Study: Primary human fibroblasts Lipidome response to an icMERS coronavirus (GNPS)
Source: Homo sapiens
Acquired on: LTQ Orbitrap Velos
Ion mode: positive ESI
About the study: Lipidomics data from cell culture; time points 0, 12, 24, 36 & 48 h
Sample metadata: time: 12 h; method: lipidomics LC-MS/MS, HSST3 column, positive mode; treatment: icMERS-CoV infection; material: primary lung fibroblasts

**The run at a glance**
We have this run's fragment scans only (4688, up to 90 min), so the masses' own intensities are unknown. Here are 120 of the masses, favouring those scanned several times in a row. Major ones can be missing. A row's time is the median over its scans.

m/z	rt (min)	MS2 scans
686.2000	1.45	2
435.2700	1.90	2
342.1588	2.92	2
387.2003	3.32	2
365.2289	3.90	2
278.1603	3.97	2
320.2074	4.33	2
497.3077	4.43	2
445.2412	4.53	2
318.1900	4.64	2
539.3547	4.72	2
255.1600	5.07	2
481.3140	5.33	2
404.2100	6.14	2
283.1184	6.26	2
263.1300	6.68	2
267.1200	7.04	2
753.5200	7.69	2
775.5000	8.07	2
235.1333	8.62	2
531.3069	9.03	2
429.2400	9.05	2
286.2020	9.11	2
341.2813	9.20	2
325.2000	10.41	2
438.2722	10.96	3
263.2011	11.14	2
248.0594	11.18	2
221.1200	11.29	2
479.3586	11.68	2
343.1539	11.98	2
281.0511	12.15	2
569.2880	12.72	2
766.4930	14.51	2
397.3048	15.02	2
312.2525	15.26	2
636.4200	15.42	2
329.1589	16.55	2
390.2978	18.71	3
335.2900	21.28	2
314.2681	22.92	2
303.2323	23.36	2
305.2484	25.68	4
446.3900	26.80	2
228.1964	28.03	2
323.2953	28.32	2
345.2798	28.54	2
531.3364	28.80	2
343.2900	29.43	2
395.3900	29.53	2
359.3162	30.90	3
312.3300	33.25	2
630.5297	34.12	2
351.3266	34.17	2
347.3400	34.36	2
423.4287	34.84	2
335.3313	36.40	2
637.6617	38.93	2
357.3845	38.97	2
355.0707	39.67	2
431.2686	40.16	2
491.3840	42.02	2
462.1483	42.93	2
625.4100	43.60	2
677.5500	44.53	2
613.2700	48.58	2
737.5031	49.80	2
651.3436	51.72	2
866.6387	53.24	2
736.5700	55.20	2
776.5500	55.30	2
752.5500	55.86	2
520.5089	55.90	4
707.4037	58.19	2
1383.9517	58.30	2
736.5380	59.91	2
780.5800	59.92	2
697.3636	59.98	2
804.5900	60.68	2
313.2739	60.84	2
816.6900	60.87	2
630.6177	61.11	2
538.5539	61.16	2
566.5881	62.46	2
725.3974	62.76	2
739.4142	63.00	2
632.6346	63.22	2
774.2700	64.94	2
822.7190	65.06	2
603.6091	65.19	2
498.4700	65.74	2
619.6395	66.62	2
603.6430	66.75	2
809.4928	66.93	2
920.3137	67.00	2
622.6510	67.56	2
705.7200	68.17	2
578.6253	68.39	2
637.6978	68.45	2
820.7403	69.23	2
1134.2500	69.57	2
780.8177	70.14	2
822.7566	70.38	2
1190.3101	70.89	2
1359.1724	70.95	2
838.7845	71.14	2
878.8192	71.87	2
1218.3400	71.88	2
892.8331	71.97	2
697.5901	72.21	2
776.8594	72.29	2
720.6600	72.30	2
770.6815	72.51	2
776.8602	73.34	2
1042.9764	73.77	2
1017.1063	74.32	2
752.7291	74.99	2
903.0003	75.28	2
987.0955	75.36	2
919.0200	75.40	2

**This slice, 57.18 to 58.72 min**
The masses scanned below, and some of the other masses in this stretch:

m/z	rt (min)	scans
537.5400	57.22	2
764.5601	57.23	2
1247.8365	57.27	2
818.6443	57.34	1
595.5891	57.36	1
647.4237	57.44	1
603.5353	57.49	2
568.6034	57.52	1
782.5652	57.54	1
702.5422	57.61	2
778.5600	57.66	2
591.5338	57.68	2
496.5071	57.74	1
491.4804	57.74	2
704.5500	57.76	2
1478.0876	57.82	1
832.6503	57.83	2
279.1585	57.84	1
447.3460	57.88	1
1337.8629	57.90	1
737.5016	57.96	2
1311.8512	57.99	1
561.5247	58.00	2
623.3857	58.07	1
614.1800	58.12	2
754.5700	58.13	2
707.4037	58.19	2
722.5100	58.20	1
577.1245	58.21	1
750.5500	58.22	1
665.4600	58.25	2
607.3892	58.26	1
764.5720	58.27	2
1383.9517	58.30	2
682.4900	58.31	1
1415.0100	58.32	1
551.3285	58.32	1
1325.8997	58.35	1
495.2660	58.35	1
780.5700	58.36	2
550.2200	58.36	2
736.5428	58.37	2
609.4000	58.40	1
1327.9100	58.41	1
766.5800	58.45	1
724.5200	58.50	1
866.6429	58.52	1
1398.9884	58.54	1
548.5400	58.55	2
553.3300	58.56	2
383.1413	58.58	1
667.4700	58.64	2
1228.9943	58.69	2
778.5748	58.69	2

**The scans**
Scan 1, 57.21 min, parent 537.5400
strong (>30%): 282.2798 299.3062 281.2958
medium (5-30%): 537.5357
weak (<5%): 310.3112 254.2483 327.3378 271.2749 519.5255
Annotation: Likely formula C34H68N2O2 ([M+H]+, ion C34H69N2O2+). Confidence 0.99. Class: Fatty Acyls.
Fragment ions: 254.2483 C16H32NO+; 281.2958 C18H37N2+; 282.2798 C18H36NO+; 299.3062 C18H39N2O+; 310.3112 C20H40NO+; 327.3378 C20H43N2O+; 537.5357 C34H69N2O2+ (precursor)

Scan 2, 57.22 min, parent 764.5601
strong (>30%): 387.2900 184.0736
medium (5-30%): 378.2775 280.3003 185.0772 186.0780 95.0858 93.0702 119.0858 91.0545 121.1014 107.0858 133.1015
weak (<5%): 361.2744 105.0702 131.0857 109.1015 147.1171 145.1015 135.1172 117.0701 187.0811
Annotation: Ion formula C44H79NO7P+; adduct and structure open. Confidence 1.00. Class: Glycerophospholipids.
Fragment ions: 91.0545 C7H7+; 93.0702 C7H9+; 95.0858 C7H11+; 105.0702 C8H9+; 107.0858 C8H11+; 119.0858 C9H11+; 121.1014 C9H13+; 131.0857 C10H11+; 133.1015 C10H13+; 184.0736 C5H15NO4P+; 186.0780 C8H12NO4+; 280.3003 C19H38N+; 361.2744 C23H37O3+; 387.2900 C25H39O3+

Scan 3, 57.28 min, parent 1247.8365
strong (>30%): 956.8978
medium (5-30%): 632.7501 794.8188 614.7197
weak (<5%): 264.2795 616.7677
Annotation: Likely formula C65H120N2O21 ([M+H-H2O]+, ion C65H119N2O20+). Confidence 0.88. Class: Sphingolipids. This scan alone may not settle the call.
Possible structures for C65H120N2O21 [M+H-H2O]+ (probability): GM3 d18:1/24:0, CCCCCCCCCCCCCC=CC(O)C(COC1OC(CO)C(OC2OC(CO)C(O)C(OC3(C(=O)O)CC(O)C(NC(C)=O)C(C(O)C(O)CO)O3)C2O)C(O)C1O)NC(=O)CCCCCCCCCCCCCCCCCCCCCCC, p=43%; not listed, p=57%

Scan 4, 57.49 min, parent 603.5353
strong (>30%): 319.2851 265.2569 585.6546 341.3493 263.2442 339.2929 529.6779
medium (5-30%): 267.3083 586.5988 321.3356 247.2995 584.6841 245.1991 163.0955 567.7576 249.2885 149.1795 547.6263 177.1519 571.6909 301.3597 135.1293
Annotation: Tentative composition C39H71O4+.

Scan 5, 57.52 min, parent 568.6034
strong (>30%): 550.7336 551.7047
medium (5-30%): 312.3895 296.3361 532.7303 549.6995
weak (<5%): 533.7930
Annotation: Ion formula C37H78NO2+; adduct and structure open. This scan alone may not settle the call.

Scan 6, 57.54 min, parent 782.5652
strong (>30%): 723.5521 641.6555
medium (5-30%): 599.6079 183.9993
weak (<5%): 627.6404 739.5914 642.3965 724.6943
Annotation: Ion formula C42H82NNaO8P+; adduct and structure open. Confidence 0.93. Class: Glycerophospholipids. This scan alone may not settle the call.
Fragment ions: 599.6079 C40H80NaO+

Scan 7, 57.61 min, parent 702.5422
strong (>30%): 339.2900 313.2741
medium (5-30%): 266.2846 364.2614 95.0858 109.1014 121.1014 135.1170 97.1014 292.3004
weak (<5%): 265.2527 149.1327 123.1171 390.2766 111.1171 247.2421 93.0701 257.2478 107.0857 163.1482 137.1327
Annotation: Likely formula C39H76NO7P ([M+H]+, ion C39H77NO7P+). Confidence 0.96. Class: Glycerophospholipids.
Fragment ions: 95.0858 C7H11+; 97.1014 C7H13+; 109.1014 C8H13+; 111.1171 C8H15+; 121.1014 C9H13+; 123.1171 C9H15+; 135.1170 C10H15+; 149.1327 C11H17+; 265.2527 C18H33O+; 266.2846 C18H36N+; 292.3004 C20H38N+; 313.2741 C19H37O3+; 339.2900 C21H39O3+; 390.2766 C20H41NO4P+

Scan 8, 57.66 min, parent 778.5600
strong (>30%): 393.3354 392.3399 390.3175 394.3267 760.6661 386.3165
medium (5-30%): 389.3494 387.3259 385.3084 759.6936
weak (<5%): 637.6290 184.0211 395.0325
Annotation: Tentative composition C41H81NO10P+. Confidence 0.51.
Fragment ions: 385.3084 C26H41O2+; 387.3259 C26H43O2+; 392.3399 C21H46NO5+; 393.3354 C25H45O3+

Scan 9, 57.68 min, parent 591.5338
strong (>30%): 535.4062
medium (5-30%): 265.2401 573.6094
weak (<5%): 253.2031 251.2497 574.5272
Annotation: Tentative composition C38H71O4+. This scan alone may not settle the call. Much of the strong signal is not assigned to this ion.

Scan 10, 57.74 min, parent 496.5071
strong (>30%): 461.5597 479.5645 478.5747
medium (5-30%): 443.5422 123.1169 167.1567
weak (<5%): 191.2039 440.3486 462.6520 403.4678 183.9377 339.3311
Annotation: Reads as inorganic or metal-containing ion. This scan alone may not settle the call. Confidence 0.72.

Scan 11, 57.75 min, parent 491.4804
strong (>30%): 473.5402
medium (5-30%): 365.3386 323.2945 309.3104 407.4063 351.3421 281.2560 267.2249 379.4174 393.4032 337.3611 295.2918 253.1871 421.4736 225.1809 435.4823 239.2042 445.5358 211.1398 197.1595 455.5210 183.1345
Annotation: Tentative composition C33H63O2+. This scan alone may not settle the call. Much of the strong signal is not assigned to this ion.

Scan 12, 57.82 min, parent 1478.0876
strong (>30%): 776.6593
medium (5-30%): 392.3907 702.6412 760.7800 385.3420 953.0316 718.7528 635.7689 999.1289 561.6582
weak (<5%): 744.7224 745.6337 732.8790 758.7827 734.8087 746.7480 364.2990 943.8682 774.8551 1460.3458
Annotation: Ion formula C82H156N2NaO14P2+; adduct and structure open. Another ion of the same compound would help confirm this. Much of the strong signal is not assigned to this ion.

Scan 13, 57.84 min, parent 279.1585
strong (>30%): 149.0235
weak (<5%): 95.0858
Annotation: [M+H]+ of C16H22O4; a weak lead is Dibutyl phthalate, CCCCOC(=O)c1ccccc1C(=O)OCCCC or something close to it. Confidence 0.52. Class: Benzene and substituted derivatives.
Fragment ions: 149.0235 C8H5O3+

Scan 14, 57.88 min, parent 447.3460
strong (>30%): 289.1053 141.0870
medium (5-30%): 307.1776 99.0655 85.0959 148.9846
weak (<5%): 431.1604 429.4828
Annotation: Tentative composition C28H47O4+. This scan alone may not settle the call. Much of the strong signal is not assigned to this ion.

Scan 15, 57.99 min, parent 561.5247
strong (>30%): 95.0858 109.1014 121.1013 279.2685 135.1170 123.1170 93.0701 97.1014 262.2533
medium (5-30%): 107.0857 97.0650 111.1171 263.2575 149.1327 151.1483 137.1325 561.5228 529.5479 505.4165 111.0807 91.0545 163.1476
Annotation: Likely formula C37H68O3 ([M+H]+, ion C37H69O3+). Confidence 0.79.
Fragment ions: 91.0545 C7H7+; 93.0701 C7H9+; 95.0858 C7H11+; 97.0650 C6H9O+; 97.1014 C7H13+; 107.0857 C8H11+; 109.1014 C8H13+; 111.0807 C7H11O+; 111.1171 C8H15+; 121.1013 C9H13+; 123.1170 C9H15+; 135.1170 C10H15+; 137.1325 C10H17+; 149.1327 C11H17+; 151.1483 C11H19+; 163.1476 C12H19+; 279.2685 C19H35O+; 561.5228 C37H69O3+ (precursor)

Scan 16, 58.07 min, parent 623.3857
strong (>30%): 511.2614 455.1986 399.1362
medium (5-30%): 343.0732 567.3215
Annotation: Candidate ion formulas, none certain: C45H51O2+ 0.09.

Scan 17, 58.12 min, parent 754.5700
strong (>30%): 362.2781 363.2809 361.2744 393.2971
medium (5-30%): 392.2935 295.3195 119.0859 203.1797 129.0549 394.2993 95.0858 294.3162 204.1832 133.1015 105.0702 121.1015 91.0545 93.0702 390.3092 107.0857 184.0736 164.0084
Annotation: Fragments with one fitting formula: 133.1015 C10H13+, 121.1015 C9H13+, 119.0859 C9H11+, 107.0857 C8H11+, 105.0702 C8H9+, 95.0858 C7H11+, 93.0702 C7H9+, 91.0545 C7H7+. Possible markers: 91.0545 (benzyl or tropylium).

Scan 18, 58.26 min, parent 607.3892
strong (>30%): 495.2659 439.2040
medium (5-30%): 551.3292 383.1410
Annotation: Likely formula C38H55O4P ([M+H]+, ion C38H56O4P+). This scan alone may not settle the call. Confidence 0.80.
Possible structures for C38H55O4P [M+H]+ (probability): CC(C)(C)c1ccc(OP(=O)(Oc2ccc(C(C)(C)C)cc2C(C)(C)C)Oc2ccc(C(C)(C)C)cc2C(C)(C)C)cc1 (in silico), p=11%; (2-tert-butylphenyl) bis(2,4-ditert-butylphenyl) phosphate, CC(C)(C)c1ccc(OP(=O)(Oc2ccccc2C(C)(C)C)Oc2ccc(C(C)(C)C)cc2C(C)(C)C)c(C(C)(C)C)c1, p=3%; not listed, p=86%
Fragment ions: 383.1410 C22H24O4P+; 439.2040 C26H32O4P+; 495.2659 C30H40O4P+; 551.3292 C34H48O4P+ (C4H8 lost)

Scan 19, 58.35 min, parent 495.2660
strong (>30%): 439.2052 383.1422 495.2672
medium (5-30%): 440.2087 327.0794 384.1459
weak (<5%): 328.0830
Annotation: Ion formula C30H40O4P+; adduct and structure open. Confidence 1.00. Class: Organic phosphoric acids and derivatives.
Fragment ions: 327.0794 C18H16O4P+; 383.1422 C22H24O4P+; 439.2052 C26H32O4P+ (C4H8 lost); 495.2672 C30H40O4P+ (precursor)

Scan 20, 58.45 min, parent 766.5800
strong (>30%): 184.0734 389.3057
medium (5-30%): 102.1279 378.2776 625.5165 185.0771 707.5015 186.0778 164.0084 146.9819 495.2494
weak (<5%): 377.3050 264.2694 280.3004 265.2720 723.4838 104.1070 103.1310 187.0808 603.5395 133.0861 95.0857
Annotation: Ion formula C44H81NO7P+; adduct and structure open. Confidence 0.99. Class: Glycerophospholipids.
Fragment ions: 102.1279 C6H16N+; 184.0734 C5H15NO4P+; 264.2694 C18H34N+; 280.3004 C19H38N+; 377.3050 C24H41O3+; 389.3057 C25H41O3+; 707.5015 C41H72O7P+ (C3H9N lost)

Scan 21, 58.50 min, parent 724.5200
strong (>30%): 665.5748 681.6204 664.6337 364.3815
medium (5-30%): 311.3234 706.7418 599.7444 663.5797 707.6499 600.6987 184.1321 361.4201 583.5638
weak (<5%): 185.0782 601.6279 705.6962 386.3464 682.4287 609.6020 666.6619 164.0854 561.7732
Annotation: Tentative composition C39H76NNaO7P+. Another ion of the same compound would help confirm this. Much of the strong signal is not assigned to this ion.

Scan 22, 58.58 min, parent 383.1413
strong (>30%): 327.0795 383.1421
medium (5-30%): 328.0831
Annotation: Likely formula C22H23O4P ([M+H]+, ion C22H24O4P+). This scan alone may not settle the call. Confidence 0.88.
Possible structures for C22H23O4P [M+H]+ (probability): (2-tert-butylphenyl) diphenyl phosphate, CC(C)(C)c1ccccc1OP(=O)(Oc1ccccc1)Oc1ccccc1, p=25%; (4-tert-butylphenyl) diphenyl phosphate, CC(C)(C)c1ccc(OP(=O)(Oc2ccccc2)Oc2ccccc2)cc1, p=18%; not listed, p=57%
Fragment ions: 327.0795 C18H16O4P+ (C4H8 lost); 383.1421 C22H24O4P+ (precursor)

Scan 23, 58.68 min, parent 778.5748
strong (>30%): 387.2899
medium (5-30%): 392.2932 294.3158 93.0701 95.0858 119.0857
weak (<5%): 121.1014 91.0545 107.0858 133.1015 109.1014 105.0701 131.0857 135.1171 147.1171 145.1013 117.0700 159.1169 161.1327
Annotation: Ion formula C45H81NO7P+; adduct and structure open. Confidence 1.00. Class: Glycerophospholipids.
Fragment ions: 91.0545 C7H7+; 93.0701 C7H9+; 95.0858 C7H11+; 107.0858 C8H11+; 119.0857 C9H11+; 121.1014 C9H13+; 133.1015 C10H13+; 294.3158 C20H40N+; 387.2899 C25H39O3+

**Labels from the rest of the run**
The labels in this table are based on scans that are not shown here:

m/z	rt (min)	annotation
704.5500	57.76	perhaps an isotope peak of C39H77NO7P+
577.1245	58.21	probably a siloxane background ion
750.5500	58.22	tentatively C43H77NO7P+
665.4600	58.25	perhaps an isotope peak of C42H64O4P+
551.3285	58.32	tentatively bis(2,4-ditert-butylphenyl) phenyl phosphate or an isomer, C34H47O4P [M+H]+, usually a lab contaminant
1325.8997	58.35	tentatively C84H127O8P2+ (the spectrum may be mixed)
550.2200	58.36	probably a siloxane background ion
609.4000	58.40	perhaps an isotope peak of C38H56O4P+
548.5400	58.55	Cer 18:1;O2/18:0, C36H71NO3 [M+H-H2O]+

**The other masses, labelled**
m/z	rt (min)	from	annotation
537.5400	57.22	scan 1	probably C34H68N2O2 [M+H]+
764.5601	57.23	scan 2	C44H79NO7P+
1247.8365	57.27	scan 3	probably C65H120N2O21 [M+H-H2O]+
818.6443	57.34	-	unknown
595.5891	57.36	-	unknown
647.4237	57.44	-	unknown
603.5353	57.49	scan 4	tentatively C39H71O4+
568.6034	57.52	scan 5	probably C37H78NO2+
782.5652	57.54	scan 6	probably C42H82NNaO8P+
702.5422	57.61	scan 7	probably C39H76NO7P [M+H]+
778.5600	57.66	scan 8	tentatively C41H81NO10P+
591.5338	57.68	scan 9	tentatively C38H71O4+ (the spectrum may be mixed)
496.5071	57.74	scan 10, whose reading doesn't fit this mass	unknown
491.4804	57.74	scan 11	tentatively C33H63O2+ (the spectrum may be mixed)
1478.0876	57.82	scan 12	probably C82H156N2NaO14P2+ (the spectrum may be mixed)
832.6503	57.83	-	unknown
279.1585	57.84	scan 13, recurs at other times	tentatively Dibutyl phthalate or an isomer, C16H22O4 [M+H]+, usually a lab contaminant (perhaps background, or a peak's tail)
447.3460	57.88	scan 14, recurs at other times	tentatively C28H47O4+ (the spectrum may be mixed) (perhaps background, or a peak's tail)
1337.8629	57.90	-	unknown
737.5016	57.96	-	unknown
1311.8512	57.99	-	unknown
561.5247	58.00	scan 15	probably C37H68O3 [M+H]+
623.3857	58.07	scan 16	unknown
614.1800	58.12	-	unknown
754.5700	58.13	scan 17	unknown
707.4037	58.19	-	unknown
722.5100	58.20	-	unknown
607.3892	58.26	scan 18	probably C38H55O4P [M+H]+
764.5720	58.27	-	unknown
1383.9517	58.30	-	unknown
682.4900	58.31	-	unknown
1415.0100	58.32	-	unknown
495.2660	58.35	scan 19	C30H40O4P+
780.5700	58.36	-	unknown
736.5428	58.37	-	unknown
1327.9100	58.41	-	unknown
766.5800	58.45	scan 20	C44H81NO7P+
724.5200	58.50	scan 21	tentatively C39H76NNaO7P+ (the spectrum may be mixed)
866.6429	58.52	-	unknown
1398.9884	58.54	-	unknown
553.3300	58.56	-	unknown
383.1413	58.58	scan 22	probably C22H23O4P [M+H]+
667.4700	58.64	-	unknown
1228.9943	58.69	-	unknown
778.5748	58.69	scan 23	C45H81NO7P+